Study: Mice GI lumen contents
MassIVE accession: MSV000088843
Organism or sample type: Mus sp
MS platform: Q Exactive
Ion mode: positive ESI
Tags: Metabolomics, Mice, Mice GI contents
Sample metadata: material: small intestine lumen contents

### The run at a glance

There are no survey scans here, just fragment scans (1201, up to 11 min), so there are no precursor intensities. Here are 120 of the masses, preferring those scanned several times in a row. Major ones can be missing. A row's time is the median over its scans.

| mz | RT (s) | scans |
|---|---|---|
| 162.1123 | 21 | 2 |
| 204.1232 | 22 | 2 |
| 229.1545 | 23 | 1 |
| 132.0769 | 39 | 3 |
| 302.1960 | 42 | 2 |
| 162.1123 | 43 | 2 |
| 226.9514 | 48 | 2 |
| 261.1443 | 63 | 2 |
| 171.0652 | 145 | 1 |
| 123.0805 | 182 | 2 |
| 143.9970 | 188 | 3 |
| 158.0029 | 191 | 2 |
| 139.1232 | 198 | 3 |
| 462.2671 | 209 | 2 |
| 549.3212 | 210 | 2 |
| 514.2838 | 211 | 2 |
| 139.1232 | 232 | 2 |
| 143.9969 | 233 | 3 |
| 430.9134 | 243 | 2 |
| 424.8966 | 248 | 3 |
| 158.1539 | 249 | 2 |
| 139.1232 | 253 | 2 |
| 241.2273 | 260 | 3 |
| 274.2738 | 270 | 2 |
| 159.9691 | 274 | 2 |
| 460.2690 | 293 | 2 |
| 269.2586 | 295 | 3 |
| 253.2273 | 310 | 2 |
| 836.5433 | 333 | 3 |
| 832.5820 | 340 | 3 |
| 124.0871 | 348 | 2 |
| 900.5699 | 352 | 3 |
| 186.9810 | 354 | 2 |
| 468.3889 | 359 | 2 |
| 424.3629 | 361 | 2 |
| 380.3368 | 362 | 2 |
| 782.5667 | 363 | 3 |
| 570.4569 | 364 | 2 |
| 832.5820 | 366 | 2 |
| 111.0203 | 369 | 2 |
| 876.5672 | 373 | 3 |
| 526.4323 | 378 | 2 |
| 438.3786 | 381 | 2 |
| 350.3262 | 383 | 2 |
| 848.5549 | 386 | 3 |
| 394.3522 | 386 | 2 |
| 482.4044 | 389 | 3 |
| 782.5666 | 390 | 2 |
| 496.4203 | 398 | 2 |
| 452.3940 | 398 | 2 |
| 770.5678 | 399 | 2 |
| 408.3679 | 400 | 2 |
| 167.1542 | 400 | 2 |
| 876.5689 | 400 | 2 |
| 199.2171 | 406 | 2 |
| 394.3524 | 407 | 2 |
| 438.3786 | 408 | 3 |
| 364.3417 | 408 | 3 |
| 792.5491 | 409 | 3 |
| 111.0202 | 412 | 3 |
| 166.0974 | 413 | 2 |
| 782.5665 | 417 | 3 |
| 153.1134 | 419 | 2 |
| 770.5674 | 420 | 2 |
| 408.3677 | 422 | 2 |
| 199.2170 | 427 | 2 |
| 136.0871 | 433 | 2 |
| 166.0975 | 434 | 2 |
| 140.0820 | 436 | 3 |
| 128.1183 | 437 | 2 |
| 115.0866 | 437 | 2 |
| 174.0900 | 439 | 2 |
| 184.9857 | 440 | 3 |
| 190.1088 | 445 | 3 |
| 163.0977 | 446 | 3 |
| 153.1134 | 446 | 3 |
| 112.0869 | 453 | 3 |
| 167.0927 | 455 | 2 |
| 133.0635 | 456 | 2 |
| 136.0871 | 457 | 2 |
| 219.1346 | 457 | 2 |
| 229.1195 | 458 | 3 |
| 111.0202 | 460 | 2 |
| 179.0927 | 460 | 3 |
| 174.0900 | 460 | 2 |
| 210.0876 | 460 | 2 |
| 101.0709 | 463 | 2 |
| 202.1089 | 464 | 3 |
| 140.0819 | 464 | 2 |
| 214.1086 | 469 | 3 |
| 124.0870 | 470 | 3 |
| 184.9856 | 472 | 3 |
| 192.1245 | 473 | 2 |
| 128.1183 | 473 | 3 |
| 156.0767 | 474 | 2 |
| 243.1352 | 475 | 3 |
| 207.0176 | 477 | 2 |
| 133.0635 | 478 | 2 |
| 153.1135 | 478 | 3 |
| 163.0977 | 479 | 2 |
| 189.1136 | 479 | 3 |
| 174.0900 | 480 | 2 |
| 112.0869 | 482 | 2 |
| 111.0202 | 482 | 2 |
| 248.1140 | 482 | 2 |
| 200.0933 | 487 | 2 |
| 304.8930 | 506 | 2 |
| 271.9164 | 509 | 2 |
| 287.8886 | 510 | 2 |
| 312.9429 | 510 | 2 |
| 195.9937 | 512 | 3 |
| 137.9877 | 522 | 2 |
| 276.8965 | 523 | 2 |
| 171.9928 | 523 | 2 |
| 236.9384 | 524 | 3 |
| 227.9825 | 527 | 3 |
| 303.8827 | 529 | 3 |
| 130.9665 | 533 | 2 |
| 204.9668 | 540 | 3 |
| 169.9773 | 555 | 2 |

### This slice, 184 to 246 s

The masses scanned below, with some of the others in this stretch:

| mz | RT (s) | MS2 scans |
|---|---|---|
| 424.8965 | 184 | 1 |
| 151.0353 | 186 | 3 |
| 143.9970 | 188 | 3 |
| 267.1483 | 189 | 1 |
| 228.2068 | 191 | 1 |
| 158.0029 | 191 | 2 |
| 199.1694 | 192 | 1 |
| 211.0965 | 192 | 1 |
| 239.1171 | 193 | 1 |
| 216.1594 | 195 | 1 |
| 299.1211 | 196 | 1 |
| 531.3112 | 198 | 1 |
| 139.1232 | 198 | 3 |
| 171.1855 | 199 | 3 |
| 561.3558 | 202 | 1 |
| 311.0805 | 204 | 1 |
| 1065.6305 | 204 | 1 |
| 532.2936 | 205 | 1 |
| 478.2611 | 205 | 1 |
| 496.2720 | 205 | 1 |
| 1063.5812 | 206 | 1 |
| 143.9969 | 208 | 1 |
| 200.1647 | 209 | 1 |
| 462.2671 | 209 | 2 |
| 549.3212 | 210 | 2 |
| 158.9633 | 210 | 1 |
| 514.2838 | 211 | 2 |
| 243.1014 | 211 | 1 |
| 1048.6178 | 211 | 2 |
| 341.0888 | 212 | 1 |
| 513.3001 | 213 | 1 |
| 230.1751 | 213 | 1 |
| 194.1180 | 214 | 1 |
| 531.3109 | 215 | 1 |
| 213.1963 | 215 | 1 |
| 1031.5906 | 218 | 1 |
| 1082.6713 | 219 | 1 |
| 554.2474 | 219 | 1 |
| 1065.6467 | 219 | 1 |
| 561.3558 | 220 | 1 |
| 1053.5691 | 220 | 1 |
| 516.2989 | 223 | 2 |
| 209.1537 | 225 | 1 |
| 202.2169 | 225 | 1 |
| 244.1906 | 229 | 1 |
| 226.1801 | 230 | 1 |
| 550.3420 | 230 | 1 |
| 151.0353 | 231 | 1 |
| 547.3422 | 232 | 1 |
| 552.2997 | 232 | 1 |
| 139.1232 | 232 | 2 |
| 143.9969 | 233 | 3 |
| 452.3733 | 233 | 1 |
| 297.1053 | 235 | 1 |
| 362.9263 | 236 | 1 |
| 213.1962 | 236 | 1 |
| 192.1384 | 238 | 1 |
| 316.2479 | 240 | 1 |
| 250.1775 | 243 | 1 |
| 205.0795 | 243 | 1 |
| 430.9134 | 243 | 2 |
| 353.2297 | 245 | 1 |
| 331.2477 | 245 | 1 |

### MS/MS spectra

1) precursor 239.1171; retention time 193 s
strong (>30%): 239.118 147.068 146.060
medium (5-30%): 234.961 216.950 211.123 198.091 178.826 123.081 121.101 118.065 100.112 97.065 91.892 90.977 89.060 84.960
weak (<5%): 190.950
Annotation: The ion is C15H15N2O+. This scan alone may not settle the call.
Peak formulas, by exact mass: 97.065 = C6H9O+ (C9H6N2 lost); 118.065 = C8H8N+ (C7H7NO lost); 123.081 = C8H11O+ (C7H4N2 lost); 146.060 = C9H8NO+ (C6H7N lost); 147.068 = C9H9NO+•; 198.091 = C13H12NO+ (C2H3N lost); 211.123 = C14H15N2+ (CO lost); 239.118 = C15H15N2O+ (precursor)

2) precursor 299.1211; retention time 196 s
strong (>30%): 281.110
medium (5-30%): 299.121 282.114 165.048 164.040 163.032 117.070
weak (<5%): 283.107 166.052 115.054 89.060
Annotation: [M+H]+ of C17H18N2OS; best candidate, uncertain: Cc1ccc2nc(SCC(C)(O)c3ccccc3)[nH]c2c1. Likely class: Benzimidazoles.
Structure candidates for C17H18N2OS [M+H]+, most likely first: 0.61 Cc1ccc2nc(SCC(C)(O)c3ccccc3)[nH]c2c1; 0.39 other
Peak formulas, by exact mass: 117.070 = C9H9+ (C8H10N2OS lost); 163.032 = C8H7N2S+ (C9H12O lost); 165.048 = C8H9N2S+ (C9H10O lost); 281.110 = C17H17N2S+ (H2O lost); 299.121 = C17H19N2OS+ (precursor)

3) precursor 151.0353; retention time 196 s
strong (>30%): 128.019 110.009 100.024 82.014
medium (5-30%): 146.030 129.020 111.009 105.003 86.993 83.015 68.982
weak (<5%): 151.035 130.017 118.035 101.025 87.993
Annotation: Reads as magnesium adduct ion (MgC5H7N2O2+).

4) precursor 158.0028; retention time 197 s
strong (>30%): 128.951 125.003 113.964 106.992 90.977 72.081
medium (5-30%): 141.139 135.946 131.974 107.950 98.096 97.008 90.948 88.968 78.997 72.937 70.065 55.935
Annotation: No confident formula. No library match.

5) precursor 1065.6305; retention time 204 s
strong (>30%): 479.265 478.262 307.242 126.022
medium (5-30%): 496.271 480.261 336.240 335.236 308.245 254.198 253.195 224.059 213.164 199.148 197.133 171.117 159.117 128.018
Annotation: Low-mass fragments fit 171.117 C13H15+, 159.117 C12H15+. No confident formula. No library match.

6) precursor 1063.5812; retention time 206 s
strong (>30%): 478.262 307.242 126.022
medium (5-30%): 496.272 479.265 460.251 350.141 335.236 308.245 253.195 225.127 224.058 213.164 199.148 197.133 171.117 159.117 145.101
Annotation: Best ion formula, uncertain: C52H91N2O16S2+. Likely class: Steroids and steroid derivatives.
Peak formulas, by exact mass: 126.022 = C2H8NO3S+; 145.101 = C11H13+; 159.117 = C12H15+; 171.117 = C13H15+; 197.133 = C15H17+; 199.148 = C15H19+; 213.164 = C16H21+; 224.058 = C7H14NO5S+; 253.195 = C19H25+; 460.251 = C26H38NO4S+; 478.262 = C26H40NO5S+; 496.272 = C26H42NO6S+

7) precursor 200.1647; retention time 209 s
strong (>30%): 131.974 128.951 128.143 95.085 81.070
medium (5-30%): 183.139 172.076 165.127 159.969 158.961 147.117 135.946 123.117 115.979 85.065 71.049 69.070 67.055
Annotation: The ion is C11H22NO2+.
Peak formulas, by exact mass: 67.055 = C5H7+ (C6H15NO2 lost); 69.070 = C5H9+ (C6H13NO2 lost); 71.049 = C4H7O+ (C7H15NO lost); 81.070 = C6H9+ (C5H13NO2 lost); 85.065 = C5H9O+ (C6H13NO lost); 95.085 = C7H11+ (C4H11NO2 lost); 123.117 = C9H15+ (C2H7NO2 lost); 147.117 = C11H15+ (2 H2O + NH3 lost); 165.127 = C11H17O+ (H2O + NH3 lost); 183.139 = C11H19O2+ (NH3 lost)

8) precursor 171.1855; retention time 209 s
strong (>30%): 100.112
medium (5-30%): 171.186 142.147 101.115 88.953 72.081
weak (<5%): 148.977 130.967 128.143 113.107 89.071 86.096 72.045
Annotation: C10H23N2+; most likely C10H22N2 as [M+H]+. No structure assigned.
Structure candidates for C10H22N2 [M+H]+, most likely first: 0.17 N,N,N',N'-tetraethylethene-1,2-diamine, CCN(C=CN(CC)CC)CC; 0.83 other
Peak formulas, by exact mass: 72.081 = C4H10N+ (C6H13N lost); 100.112 = C6H14N+ (C4H9N lost); 113.107 = C6H13N2+ (C4H10 lost); 128.143 = C8H18N+ (C2H5N lost); 171.186 = C10H23N2+ (precursor)

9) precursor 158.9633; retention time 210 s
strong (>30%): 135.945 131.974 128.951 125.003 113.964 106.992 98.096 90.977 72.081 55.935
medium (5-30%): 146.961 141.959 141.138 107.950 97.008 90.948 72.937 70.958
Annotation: Likely salt cluster ion.

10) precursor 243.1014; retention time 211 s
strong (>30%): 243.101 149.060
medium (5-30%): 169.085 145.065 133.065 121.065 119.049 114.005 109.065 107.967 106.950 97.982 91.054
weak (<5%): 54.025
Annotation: C15H15O3+; most likely C15H14O3 as [M+H]+. No structure assigned.
Structure candidates for C15H14O3 [M+H]+, most likely first: 0.26 Pinostilbene, COc1cc(O)cc(C=Cc2ccc(O)cc2)c1; 0.11 Desoxyrhapontigenin, COc1ccc(C=Cc2cc(O)cc(O)c2)cc1; 0.10 Equol, Oc1ccc(C2COc3cc(O)ccc3C2)cc1; 0.07 5-[2-(4-hydroxyphenyl)ethenyl]-2-methylbenzene-1,3-diol, Cc1c(O)cc(C=Cc2ccc(O)cc2)cc1O; 0.46 other
Peak formulas, by exact mass: 91.054 = C7H7+ (C8H8O3 lost); 109.065 = C7H9O+ (C8H6O2 lost); 119.049 = C8H7O+ (C7H8O2 lost); 121.065 = C8H9O+ (C7H6O2 lost); 133.065 = C9H9O+ (C6H6O2 lost); 145.065 = C10H9O+ (C5H6O2 lost); 149.060 = C9H9O2+ (C6H6O lost); 243.101 = C15H15O3+ (precursor)

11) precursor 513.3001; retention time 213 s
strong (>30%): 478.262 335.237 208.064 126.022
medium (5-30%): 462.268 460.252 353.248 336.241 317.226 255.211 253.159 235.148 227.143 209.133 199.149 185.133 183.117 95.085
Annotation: Best ion formula, uncertain: C26H45N2O6S+. This ion alone may not settle the call.
Peak formulas, by exact mass: 95.085 = C7H11+; 126.022 = C2H8NO3S+; 183.117 = C14H15+; 185.133 = C14H17+; 199.149 = C15H19+; 208.064 = C7H14NO4S+; 209.133 = C16H17+; 227.143 = C16H19O+; 255.211 = C19H27+; 353.248 = C24H33O2+; 460.252 = C26H38NO4S+ (2 H2O + NH3 lost); 478.262 = C26H40NO5S+ (H2O + NH3 lost)

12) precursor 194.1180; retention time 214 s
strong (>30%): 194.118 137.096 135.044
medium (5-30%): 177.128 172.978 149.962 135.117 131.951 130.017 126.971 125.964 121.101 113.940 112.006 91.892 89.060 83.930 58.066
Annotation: Best ion formula, uncertain: C11H16NO2+. This scan alone may not settle the call.

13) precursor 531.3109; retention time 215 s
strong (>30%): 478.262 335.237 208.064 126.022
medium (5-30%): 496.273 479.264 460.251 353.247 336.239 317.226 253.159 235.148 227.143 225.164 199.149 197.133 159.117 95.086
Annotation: Best ion formula, uncertain: C26H47N2O7S+. Likely class: Steroids and steroid derivatives.
Structure candidates for C26H43NO7S [M+NH4]+, most likely first: 0.14 CC(CCC(=O)NCCS(=O)(=O)O)C1CCC2C3C(=O)C(O)C4CC(O)CCC4(C)C3CCC12C (in silico); 0.86 other
Peak formulas, by exact mass: 95.086 = C7H11+; 126.022 = C2H8NO3S+; 159.117 = C12H15+; 197.133 = C15H17+; 199.149 = C15H19+; 208.064 = C7H14NO4S+; 225.164 = C17H21+; 227.143 = C16H19O+; 253.159 = C18H21O+; 460.251 = C26H38NO4S+; 478.262 = C26H40NO5S+ (2 H2O + NH3 lost); 496.273 = C26H42NO6S+ (H2O + NH3 lost)

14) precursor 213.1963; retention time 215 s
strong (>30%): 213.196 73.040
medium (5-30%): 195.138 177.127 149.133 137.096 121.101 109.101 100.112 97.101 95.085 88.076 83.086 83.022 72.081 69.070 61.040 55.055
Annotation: C12H25N2O+; most likely C12H24N2O as [M+H]+. No structure assigned.
Peak formulas, by exact mass: 55.055 = C4H7+ (C8H18N2O lost); 69.070 = C5H9+ (C7H16N2O lost); 72.081 = C4H10N+ (C8H15NO lost); 73.040 = C2H5N2O+ (C10H20 lost); 83.086 = C6H11+ (C6H14N2O lost); 88.076 = C4H10NO+ (C8H15N lost); 95.085 = C7H11+ (C5H14N2O lost); 97.101 = C7H13+ (C5H12N2O lost); 100.112 = C6H14N+ (C6H11NO lost); 109.101 = C8H13+ (C4H12N2O lost); 121.101 = C9H13+; 149.133 = C11H17+; 213.196 = C12H25N2O+ (precursor)

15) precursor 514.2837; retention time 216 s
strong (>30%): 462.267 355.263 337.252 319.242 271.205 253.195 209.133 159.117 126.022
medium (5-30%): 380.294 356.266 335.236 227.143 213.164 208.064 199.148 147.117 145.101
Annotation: Best ion formula, uncertain: C26H44NO7S+. Likely class: Steroids and steroid derivatives.
Peak formulas, by exact mass: 126.022 = C2H8NO3S+; 145.101 = C11H13+; 147.117 = C11H15+; 159.117 = C12H15+; 199.148 = C15H19+; 208.064 = C7H14NO4S+; 209.133 = C16H17+; 213.164 = C16H21+; 227.143 = C16H19O+; 253.195 = C19H25+; 271.205 = C19H27O+; 319.242 = C24H31+; 335.236 = C24H31O+; 337.252 = C24H33O+; 355.263 = C24H35O2+

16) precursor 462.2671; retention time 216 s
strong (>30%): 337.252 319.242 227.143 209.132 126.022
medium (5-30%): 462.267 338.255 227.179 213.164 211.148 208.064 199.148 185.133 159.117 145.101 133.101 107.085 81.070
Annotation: Best ion formula, uncertain: C26H40NO4S+. May be an in-source fragment.
Peak formulas, by exact mass: 81.070 = C6H9+; 107.085 = C8H11+; 126.022 = C2H8NO3S+; 133.101 = C10H13+; 145.101 = C11H13+; 159.117 = C12H15+; 185.133 = C14H17+; 199.148 = C15H19+; 208.064 = C7H14NO4S+; 209.132 = C16H17+; 211.148 = C16H19+; 213.164 = C16H21+; 227.143 = C16H19O+; 227.179 = C17H23+; 319.242 = C24H31+; 337.252 = C24H33O+ (C2H7NO3S lost); 462.267 = C26H40NO4S+ (precursor)

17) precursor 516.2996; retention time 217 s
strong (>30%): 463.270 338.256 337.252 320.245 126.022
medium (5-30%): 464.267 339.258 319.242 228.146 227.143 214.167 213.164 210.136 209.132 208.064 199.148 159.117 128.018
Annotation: Likely Taurocholic acid, CC(CCC(=O)NCCS(=O)(=O)O)C1CCC2C3C(O)CC4CC(O)CCC4(C)C3CC(O)C12C or a close isomer (C26H45NO7S, [M+H]+). Likely class: Steroids and steroid derivatives.
Structure candidates for C26H45NO7S [M+H]+, most likely first: 0.12 Taurocholic acid, CC(CCC(=O)NCCS(=O)(=O)O)C1CCC2C3C(O)CC4CC(O)CCC4(C)C3CC(O)C12C; 0.11 CC(CCC(=O)NCCS(=O)(=O)O)C1CCC2C3(O)CCC4CC(O)CCC4(C)C3CC(O)C12C; 0.04 CC(CCC(=O)NCCS(=O)(=O)O)C1CCC2C3C(O)CC4CC(O)CCC4(C)C3C(O)CC12C; 0.73 other
Peak formulas, by exact mass: 126.022 = C2H8NO3S+; 159.117 = C12H15+; 199.148 = C15H19+; 208.064 = C7H14NO4S+; 209.132 = C16H17+; 213.164 = C16H21+; 227.143 = C16H19O+; 319.242 = C24H31+; 337.252 = C24H33O+; 464.267 = C22H42NO7S+ (C4H4 lost)

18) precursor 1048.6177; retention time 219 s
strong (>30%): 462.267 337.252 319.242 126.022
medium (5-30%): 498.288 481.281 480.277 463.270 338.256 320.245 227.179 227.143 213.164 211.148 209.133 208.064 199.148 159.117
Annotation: Likely Taurocholic acid, CC(CCC(=O)NCCS(=O)(=O)O)C1CCC2C3C(O)CC4CC(O)CCC4(C)C3CC(O)C12C or a close isomer (C26H45NO7S, [2M+NH4]+). Likely class: Steroids and steroid derivatives. This ion alone may not settle the call.
Peak formulas, by exact mass: 126.022 = C2H8NO3S+; 159.117 = C12H15+; 199.148 = C15H19+; 208.064 = C7H14NO4S+; 211.148 = C16H19+; 213.164 = C16H21+; 227.143 = C16H19O+; 227.179 = C17H23+; 480.277 = C26H42NO5S+; 498.288 = C26H44NO6S+

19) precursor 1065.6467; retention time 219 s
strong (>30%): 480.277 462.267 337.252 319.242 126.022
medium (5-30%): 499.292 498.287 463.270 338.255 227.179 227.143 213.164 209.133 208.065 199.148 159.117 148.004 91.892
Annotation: Low-mass fragments fit 159.117 C12H15+. No confident formula. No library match.

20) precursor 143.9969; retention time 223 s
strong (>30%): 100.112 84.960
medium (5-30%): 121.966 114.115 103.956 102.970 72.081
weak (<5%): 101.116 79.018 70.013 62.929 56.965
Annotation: Likely inorganic or metal-containing ion. This scan alone may not settle the call.

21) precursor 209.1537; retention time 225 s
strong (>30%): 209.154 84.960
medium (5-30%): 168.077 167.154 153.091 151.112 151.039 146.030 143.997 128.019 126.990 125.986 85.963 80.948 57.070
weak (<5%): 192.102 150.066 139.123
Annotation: The ion is C13H21O2+. This scan alone may not settle the call.

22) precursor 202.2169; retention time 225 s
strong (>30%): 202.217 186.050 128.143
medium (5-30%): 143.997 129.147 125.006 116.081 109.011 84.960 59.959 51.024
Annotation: Best ion formula, uncertain: C12H28NO+. This scan alone may not settle the call.

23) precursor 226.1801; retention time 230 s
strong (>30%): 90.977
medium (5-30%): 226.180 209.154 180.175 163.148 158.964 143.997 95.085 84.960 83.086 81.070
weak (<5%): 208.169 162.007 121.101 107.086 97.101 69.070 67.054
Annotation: Best ion formula, uncertain: C13H24NO2+. Some main peaks are unassigned, so the spectrum may be mixed.

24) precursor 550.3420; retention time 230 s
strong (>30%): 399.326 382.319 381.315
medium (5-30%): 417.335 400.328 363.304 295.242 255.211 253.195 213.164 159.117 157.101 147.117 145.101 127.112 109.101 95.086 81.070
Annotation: C27H52NO8S+; most likely C27H48O8S as [M+NH4]+. No structure assigned.

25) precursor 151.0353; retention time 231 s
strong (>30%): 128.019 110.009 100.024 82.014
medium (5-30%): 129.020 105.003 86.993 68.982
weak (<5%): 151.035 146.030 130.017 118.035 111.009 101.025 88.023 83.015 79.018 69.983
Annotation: Reads as magnesium adduct ion (MgC5H7N2O2+).

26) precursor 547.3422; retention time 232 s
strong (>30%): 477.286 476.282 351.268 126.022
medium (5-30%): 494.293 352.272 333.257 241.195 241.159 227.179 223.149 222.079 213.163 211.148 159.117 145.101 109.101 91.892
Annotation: C27H51N2O7S+; most likely C27H47NO7S as [M+NH4]+. No structure assigned. Likely class: Steroids and steroid derivatives.
Structure candidates for C27H47NO7S [M+NH4]+, most likely first: 0.12 CC(CCCC(=O)NCCS(=O)(=O)O)C1CCC2C3C(O)CC4CC(O)CCC4(C)C3CC(O)C12C (in silico); 0.88 other
Peak formulas, by exact mass: 109.101 = C8H13+; 126.022 = C2H8NO3S+; 145.101 = C11H13+; 159.117 = C12H15+; 211.148 = C16H19+; 213.163 = C16H21+; 222.079 = C8H16NO4S+; 223.149 = C17H19+; 227.179 = C17H23+; 241.159 = C17H21O+; 241.195 = C18H25+; 476.282 = C27H42NO4S+; 494.293 = C27H44NO5S+ (2 H2O + NH3 lost)

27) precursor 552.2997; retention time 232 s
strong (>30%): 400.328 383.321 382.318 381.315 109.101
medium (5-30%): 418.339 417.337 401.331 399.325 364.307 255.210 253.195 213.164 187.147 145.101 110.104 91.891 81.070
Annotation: Comes out with scan 26, and together they fit one molecule, C27H47NO7S, as [M+NH4]+ there and [M+Na]+ here. From this scan alone: Low-mass fragments fit 145.101 C11H13+, 109.101 C8H13+, 81.070 C6H9+. No confident formula. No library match.

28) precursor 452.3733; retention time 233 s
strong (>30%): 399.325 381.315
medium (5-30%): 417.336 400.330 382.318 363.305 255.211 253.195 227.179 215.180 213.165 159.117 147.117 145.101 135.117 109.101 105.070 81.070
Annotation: C27H50NO4+; most likely C27H46O4 as [M+NH4]+. No structure assigned.
Structure candidates for C27H46O4 [M+NH4]+, most likely first: 0.12 3alpha,7alpha,12alpha-trihydroxy-5beta-cholestan-26-al, CC(C=O)CCCC(C)C1CCC2C3C(O)CC4CC(O)CCC4(C)C3CC(O)C12C; 0.04 5-Cholestene-3beta,7alpha,12alpha,25-tetrol, CC(CCCC(C)(C)O)C1CCC2C3C(O)C=C4CC(O)CCC4(C)C3CC(O)C12C; 0.03 CC(CCC(O)C(C)(C)O)C1CCC2C3C(O)CC4CC(=O)CCC4(C)C3CCC12C; 0.81 other
Peak formulas, by exact mass: 81.070 = C6H9+; 105.070 = C8H9+; 109.101 = C8H13+; 135.117 = C10H15+; 145.101 = C11H13+; 147.117 = C11H15+; 159.117 = C12H15+; 213.165 = C16H21+; 215.180 = C16H23+; 227.179 = C17H23+; 363.305 = C27H39+; 381.315 = C27H41O+; 399.325 = C27H43O2+ (2 H2O + NH3 lost); 417.336 = C27H45O3+ (H2O + NH3 lost)

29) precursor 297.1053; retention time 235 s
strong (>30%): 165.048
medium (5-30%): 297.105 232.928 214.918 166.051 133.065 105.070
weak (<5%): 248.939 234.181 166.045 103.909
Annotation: Best ion formula, uncertain: C17H17N2OS+.
Peak formulas, by exact mass: 105.070 = C8H9+ (C9H8N2OS lost); 133.065 = C9H9O+ (C8H8N2S lost); 165.048 = C8H9N2S+ (C9H8O lost); 297.105 = C17H17N2OS+ (precursor)

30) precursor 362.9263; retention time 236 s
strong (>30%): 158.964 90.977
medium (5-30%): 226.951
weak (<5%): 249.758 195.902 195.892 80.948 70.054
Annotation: Likely salt cluster ion.

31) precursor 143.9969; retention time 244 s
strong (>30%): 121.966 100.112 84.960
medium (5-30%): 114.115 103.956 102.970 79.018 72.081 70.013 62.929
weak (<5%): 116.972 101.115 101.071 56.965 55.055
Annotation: Low-mass fragments fit 79.018 C5H3O+. No confident formula. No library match.

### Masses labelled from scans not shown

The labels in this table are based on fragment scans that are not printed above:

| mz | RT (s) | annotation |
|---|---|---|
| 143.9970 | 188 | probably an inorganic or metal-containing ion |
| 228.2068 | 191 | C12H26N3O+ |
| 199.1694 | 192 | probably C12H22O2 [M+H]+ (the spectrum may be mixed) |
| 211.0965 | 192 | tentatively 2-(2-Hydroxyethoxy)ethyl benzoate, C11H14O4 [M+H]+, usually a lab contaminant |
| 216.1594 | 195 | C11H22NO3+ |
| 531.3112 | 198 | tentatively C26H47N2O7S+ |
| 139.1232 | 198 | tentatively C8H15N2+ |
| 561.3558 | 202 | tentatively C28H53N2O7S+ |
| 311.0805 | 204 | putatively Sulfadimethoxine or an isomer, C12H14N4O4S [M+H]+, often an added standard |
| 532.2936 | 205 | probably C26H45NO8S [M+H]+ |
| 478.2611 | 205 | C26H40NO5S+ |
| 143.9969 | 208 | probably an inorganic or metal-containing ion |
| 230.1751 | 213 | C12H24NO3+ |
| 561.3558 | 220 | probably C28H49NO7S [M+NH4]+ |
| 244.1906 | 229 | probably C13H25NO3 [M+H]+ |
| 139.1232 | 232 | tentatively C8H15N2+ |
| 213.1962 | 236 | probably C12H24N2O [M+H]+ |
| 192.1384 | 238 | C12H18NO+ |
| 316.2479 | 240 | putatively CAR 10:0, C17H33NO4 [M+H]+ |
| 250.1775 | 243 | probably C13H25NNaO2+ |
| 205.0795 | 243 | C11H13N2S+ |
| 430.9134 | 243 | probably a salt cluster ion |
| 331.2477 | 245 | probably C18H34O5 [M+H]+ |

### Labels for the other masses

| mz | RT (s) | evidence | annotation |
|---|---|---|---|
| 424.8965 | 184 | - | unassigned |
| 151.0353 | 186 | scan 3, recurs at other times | probably a magnesium adduct ion (perhaps background, or a peak's tail) |
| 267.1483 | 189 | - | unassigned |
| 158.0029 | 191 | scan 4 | unassigned |
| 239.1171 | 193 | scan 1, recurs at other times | probably C15H15N2O+ (perhaps background, or a peak's tail) |
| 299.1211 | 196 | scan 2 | tentatively Cc1ccc2nc(SCC(C)(O)c3ccccc3)[nH]c2c1, C17H18N2OS [M+H]+ |
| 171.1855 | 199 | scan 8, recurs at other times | probably C10H22N2 [M+H]+ (perhaps background, or a peak's tail) |
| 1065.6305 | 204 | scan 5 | unassigned |
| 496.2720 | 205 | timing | probably [M+H-2H2O]+ of the molecule that gives 532.2936 (C26H45NO8S) |
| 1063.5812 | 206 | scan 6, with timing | probably [2M+H]+ of the molecule that gives 532.2936 (C26H45NO8S) |
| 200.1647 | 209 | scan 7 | C11H22NO2+ |
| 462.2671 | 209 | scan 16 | tentatively C26H40NO4S+ |
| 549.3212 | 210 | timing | probably [M+NH4]+ of the molecule that gives 532.2936 (C26H45NO8S) |
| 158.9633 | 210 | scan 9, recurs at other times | probably a salt cluster ion (perhaps background, or a peak's tail) |
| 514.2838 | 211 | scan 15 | tentatively C26H44NO7S+ |
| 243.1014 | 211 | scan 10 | probably C15H14O3 [M+H]+ |
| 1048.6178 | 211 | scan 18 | likely Taurocholic acid or an isomer, C26H45NO7S [2M+NH4]+ |
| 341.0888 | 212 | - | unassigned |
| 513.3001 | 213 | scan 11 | tentatively C26H45N2O6S+ |
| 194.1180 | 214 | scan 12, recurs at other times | tentatively C11H16NO2+ (perhaps background, or a peak's tail) |
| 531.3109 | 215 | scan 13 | tentatively C26H47N2O7S+ |
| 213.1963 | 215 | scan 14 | probably C12H24N2O [M+H]+ |
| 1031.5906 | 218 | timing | probably [2M+H]+ of the molecule that gives 516.2989 (likely Taurocholic acid or an isomer) |
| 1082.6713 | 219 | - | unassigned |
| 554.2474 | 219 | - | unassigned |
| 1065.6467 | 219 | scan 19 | unassigned |
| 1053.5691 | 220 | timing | probably [2M+Na]+ of the molecule that gives 516.2989 (likely Taurocholic acid or an isomer) |
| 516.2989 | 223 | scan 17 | likely Taurocholic acid or an isomer, C26H45NO7S [M+H]+ |
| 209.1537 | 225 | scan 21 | probably C13H21O2+ |
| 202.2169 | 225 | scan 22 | tentatively C12H28NO+ |
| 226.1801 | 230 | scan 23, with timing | probably [M+H-H2O]+ of the molecule that gives 244.1906 (C13H25NO3) |
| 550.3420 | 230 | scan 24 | probably C27H48O8S [M+NH4]+ |
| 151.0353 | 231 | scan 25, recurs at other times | probably a magnesium adduct ion (perhaps background, or a peak's tail) |
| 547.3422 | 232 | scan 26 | probably C27H47NO7S [M+NH4]+ |
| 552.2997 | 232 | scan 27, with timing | probably [M+Na]+ of the molecule that gives 547.3422 (C27H47NO7S) |
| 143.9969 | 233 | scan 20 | probably an inorganic or metal-containing ion |
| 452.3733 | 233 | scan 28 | probably C27H46O4 [M+NH4]+ |
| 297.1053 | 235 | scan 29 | tentatively C17H17N2OS+ |
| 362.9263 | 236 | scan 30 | probably a salt cluster ion |
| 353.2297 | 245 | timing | probably [M+Na]+ of the molecule that gives 331.2477 (C18H34O5) |

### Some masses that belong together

- At 205 s, 4 masses probably come from one molecule, C26H45NO8S: 532.2936 [M+H]+, 549.3212 [M+NH4]+, 496.2720 [M+H-2H2O]+ and 1063.5812 [2M+H]+.
- At 223 s, 3 masses probably come from one molecule, likely Taurocholic acid or an isomer (C26H45NO7S): 516.2989 [M+H]+, 1031.5906 [2M+H]+ and 1053.5691 [2M+Na]+.
- At 229 s, 2 masses probably come from one molecule, C13H25NO3: 244.1906 [M+H]+ and 226.1801 [M+H-H2O]+.
- At 232 s, 2 masses probably come from one molecule, C27H47NO7S: 547.3422 [M+NH4]+ and 552.2997 [M+Na]+.
- At 245 s, 2 masses probably come from one molecule, C18H34O5: 331.2477 [M+H]+ and 353.2297 [M+Na]+.